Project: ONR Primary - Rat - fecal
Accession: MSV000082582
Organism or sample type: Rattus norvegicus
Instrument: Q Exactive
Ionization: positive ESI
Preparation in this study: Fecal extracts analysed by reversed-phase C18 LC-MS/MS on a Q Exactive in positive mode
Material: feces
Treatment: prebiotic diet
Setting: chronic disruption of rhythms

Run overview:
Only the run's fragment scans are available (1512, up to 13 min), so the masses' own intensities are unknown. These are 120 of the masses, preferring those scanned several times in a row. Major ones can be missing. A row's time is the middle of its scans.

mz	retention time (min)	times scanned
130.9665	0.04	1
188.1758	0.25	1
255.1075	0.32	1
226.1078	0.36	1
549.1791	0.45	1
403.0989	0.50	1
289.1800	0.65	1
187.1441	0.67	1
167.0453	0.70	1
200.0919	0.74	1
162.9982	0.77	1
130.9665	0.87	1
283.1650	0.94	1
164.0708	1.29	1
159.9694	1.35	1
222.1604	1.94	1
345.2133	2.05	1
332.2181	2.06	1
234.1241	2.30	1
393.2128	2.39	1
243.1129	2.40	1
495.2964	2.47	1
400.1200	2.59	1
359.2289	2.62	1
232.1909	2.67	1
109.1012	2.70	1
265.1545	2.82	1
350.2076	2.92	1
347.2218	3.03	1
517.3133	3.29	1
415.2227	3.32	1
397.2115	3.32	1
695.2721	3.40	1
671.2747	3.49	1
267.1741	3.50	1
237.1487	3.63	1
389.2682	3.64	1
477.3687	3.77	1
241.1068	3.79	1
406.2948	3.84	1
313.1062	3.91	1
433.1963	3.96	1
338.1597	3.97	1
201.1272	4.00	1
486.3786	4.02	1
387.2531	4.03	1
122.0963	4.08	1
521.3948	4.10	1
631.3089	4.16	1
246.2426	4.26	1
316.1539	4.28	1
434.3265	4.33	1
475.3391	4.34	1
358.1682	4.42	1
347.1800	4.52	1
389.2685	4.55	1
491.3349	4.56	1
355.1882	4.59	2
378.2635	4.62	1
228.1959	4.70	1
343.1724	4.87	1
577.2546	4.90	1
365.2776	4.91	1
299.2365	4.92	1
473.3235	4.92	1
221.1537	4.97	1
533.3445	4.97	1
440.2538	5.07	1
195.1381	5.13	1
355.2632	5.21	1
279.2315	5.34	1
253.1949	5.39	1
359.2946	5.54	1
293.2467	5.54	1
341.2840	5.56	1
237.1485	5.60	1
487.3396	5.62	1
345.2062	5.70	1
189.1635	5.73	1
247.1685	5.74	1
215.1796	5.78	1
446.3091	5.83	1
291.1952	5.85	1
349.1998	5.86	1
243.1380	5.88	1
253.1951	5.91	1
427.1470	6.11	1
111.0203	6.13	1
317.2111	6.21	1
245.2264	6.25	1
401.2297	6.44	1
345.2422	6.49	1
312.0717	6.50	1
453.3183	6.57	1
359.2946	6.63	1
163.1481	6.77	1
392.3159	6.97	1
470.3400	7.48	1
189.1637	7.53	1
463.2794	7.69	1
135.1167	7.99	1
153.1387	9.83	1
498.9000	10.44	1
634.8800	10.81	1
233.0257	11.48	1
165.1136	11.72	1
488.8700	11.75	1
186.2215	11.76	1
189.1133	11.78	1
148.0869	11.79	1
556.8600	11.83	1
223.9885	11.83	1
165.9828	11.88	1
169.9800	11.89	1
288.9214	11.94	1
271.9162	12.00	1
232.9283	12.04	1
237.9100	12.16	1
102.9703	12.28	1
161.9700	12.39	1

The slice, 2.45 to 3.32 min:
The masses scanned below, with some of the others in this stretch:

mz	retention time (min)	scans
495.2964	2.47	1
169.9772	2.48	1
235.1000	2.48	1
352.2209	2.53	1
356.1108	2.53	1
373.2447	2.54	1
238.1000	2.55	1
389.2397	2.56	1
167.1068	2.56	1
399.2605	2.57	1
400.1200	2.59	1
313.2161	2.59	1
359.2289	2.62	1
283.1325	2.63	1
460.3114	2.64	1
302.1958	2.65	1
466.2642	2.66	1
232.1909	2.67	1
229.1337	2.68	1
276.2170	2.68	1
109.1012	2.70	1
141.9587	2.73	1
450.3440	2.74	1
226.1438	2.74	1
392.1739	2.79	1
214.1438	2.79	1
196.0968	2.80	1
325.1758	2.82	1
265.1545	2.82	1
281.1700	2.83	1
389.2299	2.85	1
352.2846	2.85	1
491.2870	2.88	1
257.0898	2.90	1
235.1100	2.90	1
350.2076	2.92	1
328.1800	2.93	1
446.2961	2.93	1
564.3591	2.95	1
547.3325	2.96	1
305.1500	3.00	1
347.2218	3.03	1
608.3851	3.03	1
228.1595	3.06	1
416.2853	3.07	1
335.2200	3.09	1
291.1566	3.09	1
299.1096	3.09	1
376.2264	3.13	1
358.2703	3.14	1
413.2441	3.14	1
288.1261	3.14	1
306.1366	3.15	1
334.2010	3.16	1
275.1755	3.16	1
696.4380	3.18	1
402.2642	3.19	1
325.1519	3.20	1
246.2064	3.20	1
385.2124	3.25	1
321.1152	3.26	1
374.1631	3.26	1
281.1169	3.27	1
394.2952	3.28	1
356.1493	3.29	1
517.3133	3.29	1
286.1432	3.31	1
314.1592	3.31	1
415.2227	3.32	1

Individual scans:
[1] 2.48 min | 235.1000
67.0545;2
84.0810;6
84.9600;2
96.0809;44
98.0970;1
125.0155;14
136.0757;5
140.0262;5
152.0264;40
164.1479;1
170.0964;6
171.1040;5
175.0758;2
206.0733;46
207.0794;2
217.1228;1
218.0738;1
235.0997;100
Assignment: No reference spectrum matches. Ranked ion formulas (unconfirmed): C13H16ClN2+, score 0.65. If right, neutral C13H15ClN2, [M+H]+. Under C13H16ClN2+: fragments: 206.0733 C12H13ClN+, 170.0964 C12H12N+, 152.0264 C8H7ClN+, 140.0262 C7H7ClN+, 125.0155 C7H6Cl+, 96.0809 C6H10N+, 84.0810 C5H10N+, 67.0545 C5H7+.

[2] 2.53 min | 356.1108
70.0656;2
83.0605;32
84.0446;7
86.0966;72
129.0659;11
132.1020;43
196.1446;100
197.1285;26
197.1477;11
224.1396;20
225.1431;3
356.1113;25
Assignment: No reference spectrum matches. Formula: undetermined. By mass alone: 132.1020 C6H14NO2+, 129.0659 C5H9N2O2+, 86.0966 C5H12N+, 84.0446 C4H6NO+, 83.0605 C4H7N2+. Commonly read as 86.0966 (leucine or isoleucine immonium), though other structures fit.

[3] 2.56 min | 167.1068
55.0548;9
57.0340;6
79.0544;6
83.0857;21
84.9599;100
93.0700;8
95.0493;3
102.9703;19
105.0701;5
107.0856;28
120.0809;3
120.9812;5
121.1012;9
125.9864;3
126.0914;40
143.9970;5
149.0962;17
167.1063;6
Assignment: Ion formula C10H15O2+; adduct and structure open. Some main peaks are unassigned, so the spectrum may be mixed.

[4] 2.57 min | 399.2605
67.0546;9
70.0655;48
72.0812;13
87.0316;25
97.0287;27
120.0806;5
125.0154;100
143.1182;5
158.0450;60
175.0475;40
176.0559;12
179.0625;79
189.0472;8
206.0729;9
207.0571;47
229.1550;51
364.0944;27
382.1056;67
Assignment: Ion formula C19H35N4O5+; adduct and structure open. This scan alone may not settle the call.

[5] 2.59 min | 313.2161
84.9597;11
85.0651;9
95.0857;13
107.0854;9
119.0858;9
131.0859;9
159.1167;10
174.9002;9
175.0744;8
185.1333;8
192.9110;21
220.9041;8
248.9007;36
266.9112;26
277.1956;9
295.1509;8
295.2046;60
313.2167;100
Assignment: Ion formula C21H29O2+; adduct and structure open.

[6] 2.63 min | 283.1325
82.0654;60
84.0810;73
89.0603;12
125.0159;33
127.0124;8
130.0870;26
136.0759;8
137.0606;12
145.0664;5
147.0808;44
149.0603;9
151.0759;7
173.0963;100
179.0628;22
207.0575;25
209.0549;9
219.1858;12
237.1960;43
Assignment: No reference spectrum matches. Formula: undetermined. By mass alone: 151.0759 C9H11O2+, 137.0606 C8H9O2+, 136.0759 C8H10NO+, 130.0870 C6H12NO2+, 89.0603 C4H9O2+, 84.0810 C5H10N+, 82.0654 C5H8N+. Commonly read as 84.0810 (lysine or pipecolate immonium), though other structures fit.

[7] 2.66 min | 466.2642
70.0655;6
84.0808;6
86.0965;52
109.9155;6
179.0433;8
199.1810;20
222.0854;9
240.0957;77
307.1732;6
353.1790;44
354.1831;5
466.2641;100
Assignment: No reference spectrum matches. Formula: undetermined. By mass alone: 86.0965 C5H12N+, 84.0808 C5H10N+, 70.0655 C4H8N+. Commonly read as 86.0965 (leucine or isoleucine immonium), though other structures fit.

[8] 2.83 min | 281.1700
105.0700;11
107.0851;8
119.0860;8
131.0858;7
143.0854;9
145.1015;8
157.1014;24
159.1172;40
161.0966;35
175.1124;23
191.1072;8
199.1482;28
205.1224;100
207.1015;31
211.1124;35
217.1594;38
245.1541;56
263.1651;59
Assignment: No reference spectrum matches. Formula: undetermined. By mass alone: 159.1172 C12H15+, 145.1015 C11H13+, 131.0858 C10H11+, 119.0860 C9H11+, 105.0700 C8H9+.

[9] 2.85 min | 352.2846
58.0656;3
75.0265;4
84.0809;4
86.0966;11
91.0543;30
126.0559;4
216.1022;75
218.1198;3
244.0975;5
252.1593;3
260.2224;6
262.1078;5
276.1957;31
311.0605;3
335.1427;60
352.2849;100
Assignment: Ion formula probably C21H38NO3+. This scan alone may not settle the call. Some main peaks are unassigned, so the spectrum may be mixed.

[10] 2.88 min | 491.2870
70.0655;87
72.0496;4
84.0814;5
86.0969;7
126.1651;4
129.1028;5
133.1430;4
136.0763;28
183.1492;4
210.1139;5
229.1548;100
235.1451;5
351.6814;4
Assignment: C25H39N4O6+; most likely C25H38N4O6 as [M+H]+. No structure assigned. (p = 0.85).
Peaks: 235.1451: C13H19N2O2+; 229.1548: C11H21N2O3+; 183.1492: C10H19N2O+; 136.0763: C8H10NO+; 129.1028: C6H13N2O+; 86.0969: C5H12N+; 84.0814: C5H10N+; 70.0655: C4H8N+
Ranked candidates for C25H38N4O6 [M+H]+: tyrosyl-l-valyl-l-prolyl-l-leucine, CC(C)CC(NC(=O)C1CCCN1C(=O)C(NC(=O)C(N)Cc1ccc(O)cc1)C(C)C)C(=O)O (18%); CCC(C)C(NC(=O)C1CCCN1C(=O)C(NC(=O)C(N)Cc1ccc(O)cc1)C(C)C)C(=O)O (in silico) (3%); other (79%)

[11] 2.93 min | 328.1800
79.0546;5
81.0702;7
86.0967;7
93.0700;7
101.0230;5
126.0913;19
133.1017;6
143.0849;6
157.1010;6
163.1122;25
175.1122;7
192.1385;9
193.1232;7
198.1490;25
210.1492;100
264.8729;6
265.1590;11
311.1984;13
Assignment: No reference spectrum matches. Formula: undetermined. By mass alone: 163.1122 C11H15O+, 157.1010 C12H13+, 133.1017 C10H13+, 101.0230 C4H5O3+, 93.0700 C7H9+, 86.0967 C5H12N+, 81.0702 C6H9+, 79.0546 C6H7+.

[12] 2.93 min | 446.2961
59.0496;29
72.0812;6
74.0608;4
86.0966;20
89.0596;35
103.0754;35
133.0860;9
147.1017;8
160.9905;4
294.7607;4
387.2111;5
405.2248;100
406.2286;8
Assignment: Ion formula probably C19H44NO10+. The call may need more than this one scan. (p = 0.53).
Peaks: 147.1017: C7H15O3+; 133.0860: C6H13O3+; 103.0754: C5H11O2+; 89.0596: C4H9O2+; 59.0496: C3H7O+
Ranked candidates for C19H40O10 [M+NH4]+: nonaethylene glycol monomethyl ether, COCCOCCOCCOCCOCCOCCOCCOCCOCCO (18%); other (82%)

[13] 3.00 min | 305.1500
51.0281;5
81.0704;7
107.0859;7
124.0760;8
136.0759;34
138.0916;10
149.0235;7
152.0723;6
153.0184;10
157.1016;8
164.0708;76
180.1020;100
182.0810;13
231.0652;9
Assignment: Ion formula probably C16H21N2O4+. This scan alone may not settle the call. (p = 0.71).
Peaks: 231.0652: C13H11O4+ (loss of C3H10N2); 182.0810: C9H12NO3+ (loss of C7H9NO); 180.1020: C10H14NO2+ (loss of C6H7NO2); 164.0708: C9H10NO2+ (loss of C7H11NO2); 157.1016: C12H13+ (loss of C4H8N2O4); 153.0184: C7H5O4+ (loss of C9H16N2); 149.0235: C8H5O3+ (loss of C8H16N2O); 138.0916: C8H12NO+ (loss of C8H9NO3); 136.0759: C8H10NO+ (loss of C8H11NO3); 124.0760: C7H10NO+ (loss of C9H11NO3); 107.0859: C8H11+ (loss of C8H10N2O4); 81.0704: C6H9+

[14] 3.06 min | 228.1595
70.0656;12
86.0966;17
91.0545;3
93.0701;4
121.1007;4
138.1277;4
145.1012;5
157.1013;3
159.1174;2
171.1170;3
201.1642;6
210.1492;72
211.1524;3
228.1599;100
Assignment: Ion formula C12H22NO3+; adduct and structure open. (p = 0.99).
Peaks: 228.1599: precursor; 210.1492: C12H20NO2+ (loss of H2O); 157.1013: C12H13+; 145.1012: C11H13+; 138.1277: C9H16N+ (loss of C3H6O3); 121.1007: C9H13+ (loss of C3H9NO3); 93.0701: C7H9+ (loss of C5H13NO3); 86.0966: C5H12N+ (loss of C7H10O3); 70.0656: C4H8N+ (loss of C8H14O3)

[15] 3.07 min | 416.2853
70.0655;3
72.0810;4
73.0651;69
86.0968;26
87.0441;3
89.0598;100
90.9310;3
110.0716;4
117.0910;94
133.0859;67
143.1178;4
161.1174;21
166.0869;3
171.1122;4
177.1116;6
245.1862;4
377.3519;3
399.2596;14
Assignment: Ion formula C18H42NO9+; adduct and structure open. (p = 1.00). Class: Organooxygen compounds.
Peaks: 399.2596: C18H39O9+ (loss of NH3); 177.1116: C8H17O4+; 161.1174: C8H17O3+; 133.0859: C6H13O3+; 117.0910: C6H13O2+; 89.0598: C4H9O2+; 73.0651: C4H9O+

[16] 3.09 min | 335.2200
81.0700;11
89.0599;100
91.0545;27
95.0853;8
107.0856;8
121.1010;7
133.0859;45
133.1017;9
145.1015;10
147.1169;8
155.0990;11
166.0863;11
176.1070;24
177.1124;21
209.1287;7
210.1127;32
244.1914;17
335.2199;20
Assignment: Ion formula probably C20H31O4+. This scan alone may not settle the call. (p = 0.55).
Peaks: 335.2199: precursor; 147.1169: C11H15+ (loss of C9H16O4); 145.1015: C11H13+ (loss of C9H18O4); 133.1017: C10H13+; 121.1010: C9H13+; 107.0856: C8H11+; 95.0853: C7H11+; 91.0545: C7H7+; 81.0700: C6H9+

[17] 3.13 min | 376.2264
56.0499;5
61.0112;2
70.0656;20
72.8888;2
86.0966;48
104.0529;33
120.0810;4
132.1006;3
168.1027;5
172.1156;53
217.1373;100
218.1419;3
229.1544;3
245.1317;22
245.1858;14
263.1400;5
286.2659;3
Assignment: C17H34N3O4S+; most likely C17H33N3O4S as [M+H]+. No structure assigned. (p = 0.99). Class: Carboxylic acids and derivatives.
Peaks: 245.1858: C12H25N2O3+ (loss of C5H9NOS); 245.1317: C11H21N2O2S+ (loss of C6H13NO2); 217.1373: C10H21N2OS+ (loss of C7H13NO3); 172.1156: C9H18NS+; 168.1027: C9H14NO2+; 120.0810: C8H10N+; 104.0529: C4H10NS+; 86.0966: C5H12N+; 70.0656: C4H8N+; 56.0499: C3H6N+

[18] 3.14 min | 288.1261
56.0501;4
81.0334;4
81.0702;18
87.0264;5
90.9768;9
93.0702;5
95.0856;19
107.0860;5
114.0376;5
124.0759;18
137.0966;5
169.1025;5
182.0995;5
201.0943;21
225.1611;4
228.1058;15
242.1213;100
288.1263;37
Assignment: Ion formula probably C13H22NO4S+. (p = 0.72).
Peaks: 288.1263: precursor; 242.1213: C12H20NO2S+ (loss of CH2O2); 228.1058: C11H18NO2S+ (loss of C2H4O2); 201.0943: C10H17O2S+ (loss of C3H5NO2); 182.0995: C10H16NS+ (loss of C3H6O4); 137.0966: C9H13O+ (loss of C4H9NO3S); 124.0759: C7H10NO+ (loss of C6H12O3S); 114.0376: C5H8NS+ (loss of C8H14O4); 107.0860: C8H11+ (loss of C5H11NO4S); 95.0856: C7H11+ (loss of C6H11NO4S); 93.0702: C7H9+ (loss of C6H13NO4S); 87.0264: C4H7S+; 81.0702: C6H9+; 81.0334: C5H5O+; 56.0501: C3H6N+

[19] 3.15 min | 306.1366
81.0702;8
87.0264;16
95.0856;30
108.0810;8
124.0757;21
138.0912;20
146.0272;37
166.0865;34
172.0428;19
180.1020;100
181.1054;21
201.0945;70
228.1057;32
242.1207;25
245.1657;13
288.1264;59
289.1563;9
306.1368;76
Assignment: C13H24NO5S+; most likely C13H23NO5S as [M+H]+. No structure assigned. (p = 0.95). Class: Carboxylic acids and derivatives.
Peaks: 306.1368: precursor; 288.1264: C13H22NO4S+ (loss of H2O); 242.1207: C12H20NO2S+ (loss of CH2O2 + H2O); 228.1057: C11H18NO2S+ (loss of C2H6O3); 201.0945: C10H17O2S+ (loss of C3H7NO3); 180.1020: C10H14NO2+; 172.0428: C7H10NO2S+ (loss of C6H14O3); 166.0865: C9H12NO2+; 146.0272: C5H8NO2S+ (loss of C8H16O3); 138.0912: C8H12NO+ (loss of C5H12O4S); 124.0757: C7H10NO+ (loss of C6H14O4S); 108.0810: C7H10N+ (loss of C6H14O5S); 95.0856: C7H11+; 87.0264: C4H7S+; 81.0702: C6H9+

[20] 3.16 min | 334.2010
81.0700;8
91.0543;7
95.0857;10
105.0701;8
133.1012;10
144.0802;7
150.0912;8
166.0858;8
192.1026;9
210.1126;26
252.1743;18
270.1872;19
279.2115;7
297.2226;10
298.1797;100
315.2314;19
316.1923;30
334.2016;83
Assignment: C19H28NO4+; most likely C19H27NO4 as [M+H]+. No structure assigned. (p = 0.82).
Peaks: 334.2016: precursor; 316.1923: C19H26NO3+ (loss of H2O); 298.1797: C19H24NO2+ (loss of 2 H2O); 252.1743: C18H22N+; 210.1126: C11H16NO3+ (loss of C8H12O); 192.1026: C11H14NO2+ (loss of C8H14O2); 166.0858: C9H12NO2+ (loss of C10H16O2); 150.0912: C9H12NO+ (loss of C10H16O3); 144.0802: C10H10N+ (loss of C9H18O4); 133.1012: C10H13+; 105.0701: C8H9+; 95.0857: C7H11+; 91.0543: C7H7+; 81.0700: C6H9+

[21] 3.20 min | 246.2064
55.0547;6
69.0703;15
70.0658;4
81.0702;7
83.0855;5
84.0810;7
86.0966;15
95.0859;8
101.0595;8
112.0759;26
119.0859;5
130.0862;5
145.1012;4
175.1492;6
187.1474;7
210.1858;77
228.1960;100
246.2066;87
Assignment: C13H28NO3+; most likely C13H27NO3 as [M+H]+. No structure assigned. (p = 0.97).
Peaks: 246.2066: precursor; 228.1960: C13H26NO2+ (loss of H2O); 210.1858: C13H24NO+ (loss of 2 H2O); 175.1492: C13H19+; 130.0862: C6H12NO2+ (loss of C7H16O); 119.0859: C9H11+; 112.0759: C6H10NO+; 101.0595: C5H9O2+ (loss of C8H19NO); 95.0859: C7H11+; 86.0966: C5H12N+ (loss of C8H16O3); 84.0810: C5H10N+ (loss of C8H18O3); 83.0855: C6H11+ (loss of C7H17NO3); 81.0702: C6H9+; 70.0658: C4H8N+ (loss of C9H20O3); 69.0703: C5H9+ (loss of C8H19NO3); 55.0547: C4H7+ (loss of C9H21NO3)

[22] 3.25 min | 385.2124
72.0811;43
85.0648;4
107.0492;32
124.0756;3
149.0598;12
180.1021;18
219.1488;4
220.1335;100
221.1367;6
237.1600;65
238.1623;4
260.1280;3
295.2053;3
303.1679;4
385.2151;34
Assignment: Ion formula C22H29N2O4+; adduct and structure open. (p = 0.98).
Peaks: 385.2151: precursor; 237.1600: C13H21N2O2+ (loss of C9H8O2); 220.1335: C13H18NO2+ (loss of C9H11NO2); 219.1488: C13H19N2O+ (loss of C9H10O3); 180.1021: C10H14NO2+; 149.0598: C9H9O2+; 107.0492: C7H7O+; 72.0811: C4H10N+

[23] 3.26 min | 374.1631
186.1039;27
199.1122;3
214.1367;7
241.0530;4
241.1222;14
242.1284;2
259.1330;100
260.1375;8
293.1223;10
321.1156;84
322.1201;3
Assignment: C17H28NO6S+; most likely C17H24O6S as [M+NH4]+. No structure assigned. (p = 0.95).
Peaks: 321.1156: C17H21O4S+ (loss of 2 H2O + NH3); 293.1223: C16H21O3S+; 259.1330: C16H19O3+; 241.1222: C16H17O2+; 186.1039: C13H14O+•

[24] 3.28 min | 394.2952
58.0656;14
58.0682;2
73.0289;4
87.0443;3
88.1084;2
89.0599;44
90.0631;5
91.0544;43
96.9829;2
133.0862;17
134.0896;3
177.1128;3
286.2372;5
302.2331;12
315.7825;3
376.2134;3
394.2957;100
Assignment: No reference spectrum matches. Formula: undetermined. By mass alone: 133.0862 C6H13O3+, 91.0544 C7H7+, 89.0599 C4H9O2+, 87.0443 C4H7O2+, 73.0289 C3H5O2+, 58.0656 C3H8N+. Commonly read as 133.0862 (polyethylene glycol unit), 91.0544 (benzyl or tropylium), 89.0599 (polyethylene glycol unit), though other structures fit.

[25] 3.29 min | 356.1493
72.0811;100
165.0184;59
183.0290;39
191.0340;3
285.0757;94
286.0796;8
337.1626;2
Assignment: Ion formula C20H22NO5+; adduct and structure open. (p = 0.94).
Peaks: 285.0757: C16H13O5+ (loss of C4H9N); 183.0290: C8H7O5+ (loss of C12H15N); 165.0184: C8H5O4+ (loss of C12H17NO); 72.0811: C4H10N+

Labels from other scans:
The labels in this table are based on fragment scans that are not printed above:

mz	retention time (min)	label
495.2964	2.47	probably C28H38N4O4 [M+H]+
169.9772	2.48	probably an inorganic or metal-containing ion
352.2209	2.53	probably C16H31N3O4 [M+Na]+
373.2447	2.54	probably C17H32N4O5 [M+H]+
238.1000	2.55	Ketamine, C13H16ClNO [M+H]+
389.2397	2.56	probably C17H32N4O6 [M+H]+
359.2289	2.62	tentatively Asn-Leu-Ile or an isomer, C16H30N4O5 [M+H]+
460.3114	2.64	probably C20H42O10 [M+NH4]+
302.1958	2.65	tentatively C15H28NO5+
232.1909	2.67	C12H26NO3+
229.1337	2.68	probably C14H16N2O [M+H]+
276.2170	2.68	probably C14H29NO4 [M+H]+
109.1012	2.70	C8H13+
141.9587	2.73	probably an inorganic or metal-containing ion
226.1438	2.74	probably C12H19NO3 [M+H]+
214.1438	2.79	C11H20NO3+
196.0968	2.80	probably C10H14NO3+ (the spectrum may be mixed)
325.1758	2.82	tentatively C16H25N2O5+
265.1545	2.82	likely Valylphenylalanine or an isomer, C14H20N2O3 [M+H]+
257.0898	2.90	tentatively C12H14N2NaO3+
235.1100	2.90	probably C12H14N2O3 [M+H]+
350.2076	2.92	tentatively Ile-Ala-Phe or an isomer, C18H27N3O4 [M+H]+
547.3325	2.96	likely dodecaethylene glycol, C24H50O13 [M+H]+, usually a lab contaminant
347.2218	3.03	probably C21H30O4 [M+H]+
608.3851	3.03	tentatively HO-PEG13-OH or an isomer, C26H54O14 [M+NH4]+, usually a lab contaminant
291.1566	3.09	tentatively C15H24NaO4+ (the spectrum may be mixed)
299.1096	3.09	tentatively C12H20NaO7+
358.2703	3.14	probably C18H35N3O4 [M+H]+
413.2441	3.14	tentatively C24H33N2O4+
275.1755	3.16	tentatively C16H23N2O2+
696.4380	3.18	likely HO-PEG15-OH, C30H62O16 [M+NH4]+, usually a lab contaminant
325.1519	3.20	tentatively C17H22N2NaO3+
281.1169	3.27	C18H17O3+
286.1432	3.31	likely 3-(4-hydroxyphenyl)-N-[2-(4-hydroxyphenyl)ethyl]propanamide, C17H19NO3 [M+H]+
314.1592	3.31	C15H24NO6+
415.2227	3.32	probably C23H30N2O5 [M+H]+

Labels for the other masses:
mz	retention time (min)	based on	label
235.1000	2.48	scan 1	unknown
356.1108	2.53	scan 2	unknown
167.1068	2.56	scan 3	probably C10H15O2+ (the spectrum may be mixed)
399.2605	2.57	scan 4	probably C19H35N4O5+
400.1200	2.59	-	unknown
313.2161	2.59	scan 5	probably C21H29O2+
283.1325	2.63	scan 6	unknown
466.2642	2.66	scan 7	unknown
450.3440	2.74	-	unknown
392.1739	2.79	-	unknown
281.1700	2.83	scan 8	unknown
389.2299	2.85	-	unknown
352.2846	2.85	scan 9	tentatively C21H38NO3+ (the spectrum may be mixed)
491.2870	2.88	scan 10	probably C25H38N4O6 [M+H]+
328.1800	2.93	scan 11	unknown
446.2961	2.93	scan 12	tentatively C19H44NO10+
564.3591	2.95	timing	probably [M+NH4]+ of the molecule that gives 547.3325 (likely dodecaethylene glycol), usually a lab contaminant
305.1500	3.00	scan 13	tentatively C16H21N2O4+
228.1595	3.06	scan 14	C12H22NO3+
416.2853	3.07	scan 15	C18H42NO9+
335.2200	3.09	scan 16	tentatively C20H31O4+
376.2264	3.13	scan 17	probably C17H33N3O4S [M+H]+
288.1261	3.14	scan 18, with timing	probably [M+H-H2O]+ of the molecule that gives 306.1366 (C13H23NO5S)
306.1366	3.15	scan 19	probably C13H23NO5S [M+H]+
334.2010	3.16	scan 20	probably C19H27NO4 [M+H]+
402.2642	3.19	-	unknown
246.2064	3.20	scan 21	probably C13H27NO3 [M+H]+
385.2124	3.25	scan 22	C22H29N2O4+
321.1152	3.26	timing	probably [M+H-2H2O]+ of the molecule that gives 374.1631 (C17H24O6S)
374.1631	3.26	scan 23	probably C17H24O6S [M+NH4]+
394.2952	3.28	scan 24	unknown
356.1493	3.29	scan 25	C20H22NO5+
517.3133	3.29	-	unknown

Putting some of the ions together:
- At 2.96 min, 2 masses probably come from one molecule, likely dodecaethylene glycol (C24H50O13), usually a lab contaminant: 547.3325 [M+H]+ and 564.3591 [M+NH4]+.
- At 3.15 min, 2 masses probably come from one molecule, C13H23NO5S: 306.1366 [M+H]+ and 288.1261 [M+H-H2O]+.
- At 3.26 min, 2 masses probably come from one molecule, C17H24O6S: 374.1631 [M+NH4]+ and 321.1152 [M+H-2H2O]+.